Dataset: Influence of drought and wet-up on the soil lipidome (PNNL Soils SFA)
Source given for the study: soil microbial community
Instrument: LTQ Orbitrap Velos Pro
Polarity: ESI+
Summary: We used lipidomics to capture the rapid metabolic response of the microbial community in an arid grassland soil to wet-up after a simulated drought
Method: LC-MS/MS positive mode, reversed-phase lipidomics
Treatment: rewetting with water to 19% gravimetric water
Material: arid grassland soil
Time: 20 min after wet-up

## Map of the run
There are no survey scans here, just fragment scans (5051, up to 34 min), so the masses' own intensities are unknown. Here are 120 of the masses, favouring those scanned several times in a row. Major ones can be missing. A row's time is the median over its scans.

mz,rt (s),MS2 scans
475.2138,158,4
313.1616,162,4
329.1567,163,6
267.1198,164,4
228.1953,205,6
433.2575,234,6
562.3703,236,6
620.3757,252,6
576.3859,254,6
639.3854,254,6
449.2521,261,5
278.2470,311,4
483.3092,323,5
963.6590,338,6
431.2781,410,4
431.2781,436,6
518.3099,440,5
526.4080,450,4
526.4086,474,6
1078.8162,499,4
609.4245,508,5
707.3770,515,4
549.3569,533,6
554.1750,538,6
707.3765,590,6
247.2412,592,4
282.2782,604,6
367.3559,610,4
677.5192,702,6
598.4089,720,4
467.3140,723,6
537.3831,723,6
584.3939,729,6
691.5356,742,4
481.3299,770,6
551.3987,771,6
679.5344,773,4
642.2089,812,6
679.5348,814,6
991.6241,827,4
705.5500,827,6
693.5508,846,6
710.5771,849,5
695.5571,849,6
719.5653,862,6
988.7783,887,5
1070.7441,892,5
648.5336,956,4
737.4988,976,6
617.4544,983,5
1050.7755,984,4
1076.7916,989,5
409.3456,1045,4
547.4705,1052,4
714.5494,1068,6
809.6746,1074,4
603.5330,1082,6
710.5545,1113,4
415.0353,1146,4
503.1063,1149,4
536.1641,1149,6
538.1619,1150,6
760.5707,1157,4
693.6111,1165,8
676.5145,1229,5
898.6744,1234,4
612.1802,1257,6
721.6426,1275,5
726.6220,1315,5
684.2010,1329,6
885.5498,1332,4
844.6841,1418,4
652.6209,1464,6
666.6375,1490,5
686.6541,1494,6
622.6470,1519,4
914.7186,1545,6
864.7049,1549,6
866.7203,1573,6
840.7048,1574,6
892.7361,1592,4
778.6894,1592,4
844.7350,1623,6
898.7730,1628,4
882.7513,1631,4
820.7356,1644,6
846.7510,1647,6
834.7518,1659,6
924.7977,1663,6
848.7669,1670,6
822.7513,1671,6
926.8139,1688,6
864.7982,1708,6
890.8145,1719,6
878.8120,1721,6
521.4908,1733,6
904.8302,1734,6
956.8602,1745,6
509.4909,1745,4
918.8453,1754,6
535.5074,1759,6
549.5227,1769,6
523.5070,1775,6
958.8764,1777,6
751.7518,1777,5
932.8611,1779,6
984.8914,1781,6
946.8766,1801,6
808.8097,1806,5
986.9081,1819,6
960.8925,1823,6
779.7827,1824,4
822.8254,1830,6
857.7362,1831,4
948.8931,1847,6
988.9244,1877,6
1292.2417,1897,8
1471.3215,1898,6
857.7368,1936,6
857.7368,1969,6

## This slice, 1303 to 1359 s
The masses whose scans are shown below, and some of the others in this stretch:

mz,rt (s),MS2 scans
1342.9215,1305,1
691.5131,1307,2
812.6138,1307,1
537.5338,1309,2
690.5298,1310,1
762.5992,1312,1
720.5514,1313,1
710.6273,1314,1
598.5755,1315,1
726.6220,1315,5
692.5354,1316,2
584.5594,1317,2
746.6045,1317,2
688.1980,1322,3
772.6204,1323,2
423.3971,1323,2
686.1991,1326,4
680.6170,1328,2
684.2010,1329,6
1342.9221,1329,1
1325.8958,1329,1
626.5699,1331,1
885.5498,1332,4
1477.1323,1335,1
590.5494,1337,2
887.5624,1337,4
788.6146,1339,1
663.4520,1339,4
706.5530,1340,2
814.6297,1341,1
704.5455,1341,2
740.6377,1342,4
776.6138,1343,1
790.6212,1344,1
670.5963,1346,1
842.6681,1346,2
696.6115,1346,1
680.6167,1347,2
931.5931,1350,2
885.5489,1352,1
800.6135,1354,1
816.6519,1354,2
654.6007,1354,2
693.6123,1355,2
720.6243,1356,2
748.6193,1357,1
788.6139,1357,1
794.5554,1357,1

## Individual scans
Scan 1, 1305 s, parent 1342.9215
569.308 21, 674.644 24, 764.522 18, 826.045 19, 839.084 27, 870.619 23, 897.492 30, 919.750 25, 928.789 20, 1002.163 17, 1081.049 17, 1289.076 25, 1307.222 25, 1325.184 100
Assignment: Ion formula C84H130NO8P2+; adduct and structure open. Another ion of the same compound would help confirm this.

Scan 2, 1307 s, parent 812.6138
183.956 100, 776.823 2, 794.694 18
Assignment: Best ion formula, uncertain: C46H87NO8P+. This scan alone may not settle the call. (p = 0.75)

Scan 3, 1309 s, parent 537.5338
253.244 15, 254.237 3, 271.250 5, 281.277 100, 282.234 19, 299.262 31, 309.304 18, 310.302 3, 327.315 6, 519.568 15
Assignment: Ion formula C34H69N2O2+; adduct and structure open. This scan alone may not settle the call. Some main peaks are unassigned, so the spectrum may be mixed.

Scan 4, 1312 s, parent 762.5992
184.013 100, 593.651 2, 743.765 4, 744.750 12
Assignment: Best ion formula, uncertain: C42H85NO8P+. This scan alone may not settle the call. (p = 0.70)

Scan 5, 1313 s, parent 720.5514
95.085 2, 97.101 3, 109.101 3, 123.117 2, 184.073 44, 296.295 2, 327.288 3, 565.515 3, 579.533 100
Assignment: Ion formula C39H79NO8P+; adduct and structure open. (p = 1.00). Likely class: Glycerophospholipids.
Annotated peaks: 579.533: C37H71O4+ | 184.073: C5H15NO4P+

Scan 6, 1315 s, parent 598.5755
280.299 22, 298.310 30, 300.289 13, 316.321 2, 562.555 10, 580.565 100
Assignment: Tentatively the lipid Cer 37:0;O3 (C37H75NO4, [M+H]+). (p = 0.60).
Annotated peaks: 580.565: C37H74NO3+ | 562.555: C37H72NO2+ | 300.289: C18H38NO2+ | 298.310: C19H40NO+ | 280.299: C19H38N+

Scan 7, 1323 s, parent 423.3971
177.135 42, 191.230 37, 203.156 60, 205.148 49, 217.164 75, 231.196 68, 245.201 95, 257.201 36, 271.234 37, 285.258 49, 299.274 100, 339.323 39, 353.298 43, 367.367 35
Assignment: Best ion formula, uncertain: C31H51+. Some main peaks are unassigned, so the spectrum may be mixed.

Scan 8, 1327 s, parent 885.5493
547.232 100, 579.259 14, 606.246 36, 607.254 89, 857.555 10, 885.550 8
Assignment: Tentatively Pheophytin-b, C=Cc1c(C)c2cc3nc(c4c5[nH]c(cc6nc(cc1[nH]2)C(C=O)=C6CC)c(C)c5C(=O)C4C(=O)OC)C(CCC(=O)OCC=C(C)CCCC(C)CCCC(C)CCCC(C)C)C3C or a related isomer (C55H72N4O6, [M+H]+). (p = 0.67). Likely class: Tetrapyrroles and derivatives.
Annotated peaks: 885.550: precursor | 857.555: C54H73N4O5+ | 607.254: C35H35N4O6+ | 606.246: C35H34N4O6+• | 579.259: C34H35N4O5+ | 547.232: C33H31N4O4+

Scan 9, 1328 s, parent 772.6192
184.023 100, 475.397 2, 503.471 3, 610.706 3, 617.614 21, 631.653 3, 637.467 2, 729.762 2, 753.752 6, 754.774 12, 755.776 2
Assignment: Best ion formula, uncertain: C44H87NO7P+.

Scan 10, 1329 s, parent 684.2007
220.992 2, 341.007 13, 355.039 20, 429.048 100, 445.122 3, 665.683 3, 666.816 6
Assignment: Likely siloxane background ion. This scan alone may not settle the call. (p = 0.93)

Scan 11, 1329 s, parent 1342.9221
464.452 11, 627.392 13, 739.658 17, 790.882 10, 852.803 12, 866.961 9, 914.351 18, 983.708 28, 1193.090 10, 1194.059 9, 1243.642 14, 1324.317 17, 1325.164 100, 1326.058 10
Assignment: Best ion formula, uncertain: C84H130NO8P2+. Another ion of the same compound would help confirm this. Some main peaks are unassigned, so the spectrum may be mixed.

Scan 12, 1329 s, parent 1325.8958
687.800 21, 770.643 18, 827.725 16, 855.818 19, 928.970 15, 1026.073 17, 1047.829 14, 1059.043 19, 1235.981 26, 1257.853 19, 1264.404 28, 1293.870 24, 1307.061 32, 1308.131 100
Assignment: Best ion formula, uncertain: C84H127O8P2+. Another ion of the same compound would help confirm this. Some main peaks are unassigned, so the spectrum may be mixed.

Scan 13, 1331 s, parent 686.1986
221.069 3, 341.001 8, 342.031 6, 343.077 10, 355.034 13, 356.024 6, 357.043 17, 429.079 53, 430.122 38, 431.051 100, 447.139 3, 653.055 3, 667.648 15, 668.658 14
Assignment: Likely siloxane background ion. This scan alone may not settle the call. (p = 0.93)

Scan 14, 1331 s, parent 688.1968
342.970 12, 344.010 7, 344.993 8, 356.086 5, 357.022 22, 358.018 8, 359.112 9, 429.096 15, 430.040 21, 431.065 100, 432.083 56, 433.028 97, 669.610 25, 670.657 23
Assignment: Tentative formulas, best first: C34H35NNaO13+ 0.11. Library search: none.

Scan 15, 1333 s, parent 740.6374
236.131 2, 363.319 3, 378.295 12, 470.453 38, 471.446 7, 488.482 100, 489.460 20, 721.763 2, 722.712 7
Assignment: Ion C44H86NO7+, likely [M+H]+ of C44H85NO7; structure open. (p = 0.93). Likely class: Glycerolipids. This scan alone may not settle the call.
Annotated peaks: 488.482: C33H62NO+

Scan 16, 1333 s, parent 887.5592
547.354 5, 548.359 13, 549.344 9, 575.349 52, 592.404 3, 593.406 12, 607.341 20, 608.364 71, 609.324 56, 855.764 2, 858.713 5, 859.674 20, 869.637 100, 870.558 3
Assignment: Best ion formula, uncertain: C55H73N4O6+. The selected precursor is its M+2 isotope peak. (p = 0.73)

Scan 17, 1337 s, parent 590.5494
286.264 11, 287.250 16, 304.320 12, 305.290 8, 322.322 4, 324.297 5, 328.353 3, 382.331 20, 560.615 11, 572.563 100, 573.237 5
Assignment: Ion formula C38H72NO3+; adduct and structure open. This scan alone may not settle the call. Some main peaks are unassigned, so the spectrum may be mixed.

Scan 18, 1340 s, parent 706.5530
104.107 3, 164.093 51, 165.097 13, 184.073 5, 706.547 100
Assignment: By mass alone: 164.093 C7H10N5+, 104.107 C5H14NO+. Formula: undetermined. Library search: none.

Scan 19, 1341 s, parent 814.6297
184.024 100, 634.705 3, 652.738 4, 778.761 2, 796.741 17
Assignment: Best ion formula, uncertain: C46H89NO8P+. This scan alone may not settle the call. (p = 0.72).
Annotated peaks: 184.024: C7H6NO5+

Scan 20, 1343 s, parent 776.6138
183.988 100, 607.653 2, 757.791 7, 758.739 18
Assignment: Best ion formula, uncertain: C43H87NO8P+.

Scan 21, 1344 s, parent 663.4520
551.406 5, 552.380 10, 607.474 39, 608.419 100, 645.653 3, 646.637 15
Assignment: Best ion formula, uncertain: C42H64O4P+. This scan alone may not settle the call.

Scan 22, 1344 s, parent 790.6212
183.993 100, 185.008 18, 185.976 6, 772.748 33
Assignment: Best ion formula, uncertain: C44H87NO8P+. The selected precursor is its M+2 isotope peak.

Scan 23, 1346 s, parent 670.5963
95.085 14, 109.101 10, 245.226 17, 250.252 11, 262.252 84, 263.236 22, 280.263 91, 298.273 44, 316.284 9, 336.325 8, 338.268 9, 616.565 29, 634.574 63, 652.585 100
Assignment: Tentatively the lipid Cer 40:1;O5 (C40H79NO6, [M+H]+). (p = 0.86).
Annotated peaks: 652.585: C40H78NO5+ | 634.574: C40H76NO4+ | 616.565: C40H74NO3+ | 338.268: C20H36NO3+ | 336.325: C22H42NO+ | 316.284: C18H38NO3+ | 298.273: C18H36NO2+ | 280.263: C18H34NO+ | 263.236: C18H31O+ | 262.252: C18H32N+ | 250.252: C17H32N+ | 245.226: C18H29+ | 109.101: C8H13+ | 95.085: C7H11+

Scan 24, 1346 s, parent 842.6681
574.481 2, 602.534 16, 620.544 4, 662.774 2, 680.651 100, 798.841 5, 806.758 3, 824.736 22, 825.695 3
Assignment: Ion C48H92NO10+, likely [M+H]+ of C48H91NO10; structure open. This scan alone may not settle the call. (p = 0.75).
Annotated peaks: 680.651: C43H86NO4+ | 602.534: C35H72NO6+

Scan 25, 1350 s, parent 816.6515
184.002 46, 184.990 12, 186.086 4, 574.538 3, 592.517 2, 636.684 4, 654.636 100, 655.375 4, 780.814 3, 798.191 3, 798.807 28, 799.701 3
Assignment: Ion C46H90NO10+, likely [M+H]+ of C46H89NO10; structure open. This scan alone may not settle the call. (p = 0.81).
Annotated peaks: 654.636: C41H84NO4+

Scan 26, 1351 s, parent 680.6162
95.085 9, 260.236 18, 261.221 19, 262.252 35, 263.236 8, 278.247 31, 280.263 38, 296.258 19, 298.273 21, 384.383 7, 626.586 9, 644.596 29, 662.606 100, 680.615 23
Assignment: Ion C42H82NO5+, likely [M+H]+ of C42H81NO5; structure open. (p = 0.91).
Annotated peaks: 680.615: precursor | 662.606: C42H80NO4+ | 644.596: C42H78NO3+ | 626.586: C42H76NO2+ | 384.383: C24H50NO2+ | 298.273: C18H36NO2+ | 296.258: C18H34NO2+ | 280.263: C18H34NO+ | 278.247: C18H32NO+ | 263.236: C18H31O+ | 262.252: C18H32N+ | 261.221: C18H29O+ | 260.236: C18H30N+ | 95.085: C7H11+

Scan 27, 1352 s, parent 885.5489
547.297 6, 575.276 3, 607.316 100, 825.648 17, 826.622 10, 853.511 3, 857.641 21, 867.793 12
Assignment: Tentatively Pheophytin-b, C=Cc1c(C)c2cc3nc(c4c5[nH]c(cc6nc(cc1[nH]2)C(C=O)=C6CC)c(C)c5C(=O)C4C(=O)OC)C(CCC(=O)OCC=C(C)CCCC(C)CCCC(C)CCCC(C)C)C3C or a related isomer (C55H72N4O6, [M+H]+). (p = 0.61). Likely class: Tetrapyrroles and derivatives. This scan alone may not settle the call.
Annotated peaks: 607.316: C38H43N2O5+ | 547.297: C41H39O+

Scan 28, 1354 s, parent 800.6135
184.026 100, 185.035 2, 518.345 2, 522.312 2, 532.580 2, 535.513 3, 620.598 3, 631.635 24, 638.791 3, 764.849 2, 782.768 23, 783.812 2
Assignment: Best ion formula, uncertain: C45H87NO8P+. This scan alone may not settle the call.

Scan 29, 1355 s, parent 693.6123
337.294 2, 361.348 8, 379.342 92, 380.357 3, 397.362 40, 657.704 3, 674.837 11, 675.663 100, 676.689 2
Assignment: Ion formula C42H81N2O5+; adduct and structure open. This scan alone may not settle the call.

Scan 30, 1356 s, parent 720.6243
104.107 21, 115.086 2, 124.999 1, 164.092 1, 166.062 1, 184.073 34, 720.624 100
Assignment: Tentatively the lipid LPC O-33:0 (C41H86NO6P, [M+H]+). (p = 0.81).
Annotated peaks: 720.624: precursor | 184.073: C5H15NO4P+ | 104.107: C5H14NO+

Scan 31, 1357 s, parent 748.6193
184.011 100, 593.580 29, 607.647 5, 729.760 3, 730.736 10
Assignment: Best ion formula, uncertain: C42H87NO7P+. This scan alone may not settle the call. Some main peaks are unassigned, so the spectrum may be mixed.

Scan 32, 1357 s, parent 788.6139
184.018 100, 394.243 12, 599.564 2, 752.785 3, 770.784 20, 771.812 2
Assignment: Best ion formula, uncertain: C44H87NO8P+. Some main peaks are unassigned, so the spectrum may be mixed.

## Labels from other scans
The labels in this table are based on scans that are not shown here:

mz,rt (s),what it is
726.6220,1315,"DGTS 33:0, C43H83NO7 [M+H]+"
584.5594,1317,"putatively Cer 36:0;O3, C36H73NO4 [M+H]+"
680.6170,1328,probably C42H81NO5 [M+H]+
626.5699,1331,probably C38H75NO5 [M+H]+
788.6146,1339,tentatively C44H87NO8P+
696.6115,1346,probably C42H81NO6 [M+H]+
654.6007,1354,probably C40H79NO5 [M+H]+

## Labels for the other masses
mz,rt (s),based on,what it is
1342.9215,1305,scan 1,probably C84H130NO8P2+
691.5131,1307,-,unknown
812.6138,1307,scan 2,tentatively C46H87NO8P+
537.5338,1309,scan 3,probably C34H69N2O2+ (the spectrum may be mixed)
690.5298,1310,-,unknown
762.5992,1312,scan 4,tentatively C42H85NO8P+
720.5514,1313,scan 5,C39H79NO8P+
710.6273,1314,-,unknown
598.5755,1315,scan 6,"tentatively Cer 37:0;O3, C37H75NO4 [M+H]+"
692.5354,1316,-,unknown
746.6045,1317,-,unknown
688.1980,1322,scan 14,unknown
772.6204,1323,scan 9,tentatively C44H87NO7P+
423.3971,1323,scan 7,tentatively C31H51+ (the spectrum may be mixed)
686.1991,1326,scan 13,probably a siloxane background ion
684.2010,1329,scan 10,probably a siloxane background ion
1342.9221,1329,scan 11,tentatively C84H130NO8P2+ (the spectrum may be mixed)
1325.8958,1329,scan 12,tentatively C84H127O8P2+ (the spectrum may be mixed)
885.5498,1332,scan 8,"tentatively Pheophytin-b or an isomer, C55H72N4O6 [M+H]+"
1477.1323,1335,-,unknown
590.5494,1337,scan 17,probably C38H72NO3+ (the spectrum may be mixed)
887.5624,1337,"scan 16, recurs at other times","perhaps an isotope peak of C55H73N4O6+ (perhaps background, or a peak's tail)"
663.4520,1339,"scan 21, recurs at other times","tentatively C42H64O4P+ (perhaps background, or a peak's tail)"
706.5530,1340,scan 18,unknown
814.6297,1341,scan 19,tentatively C46H89NO8P+
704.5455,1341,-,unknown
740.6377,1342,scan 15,probably C44H85NO7 [M+H]+
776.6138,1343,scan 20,tentatively C43H87NO8P+
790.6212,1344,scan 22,perhaps an isotope peak of C44H87NO8P+
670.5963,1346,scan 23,"tentatively Cer 40:1;O5, C40H79NO6 [M+H]+"
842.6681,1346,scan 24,probably C48H91NO10 [M+H]+
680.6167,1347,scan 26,probably C42H81NO5 [M+H]+
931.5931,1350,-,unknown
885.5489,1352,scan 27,"tentatively Pheophytin-b or an isomer, C55H72N4O6 [M+H]+"
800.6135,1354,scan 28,tentatively C45H87NO8P+
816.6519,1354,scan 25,probably C46H89NO10 [M+H]+
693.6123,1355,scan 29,probably C42H81N2O5+
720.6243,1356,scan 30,"tentatively LPC O-33:0, C41H86NO6P [M+H]+"
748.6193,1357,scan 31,tentatively C42H87NO7P+ (the spectrum may be mixed)
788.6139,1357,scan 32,tentatively C44H87NO8P+ (the spectrum may be mixed)
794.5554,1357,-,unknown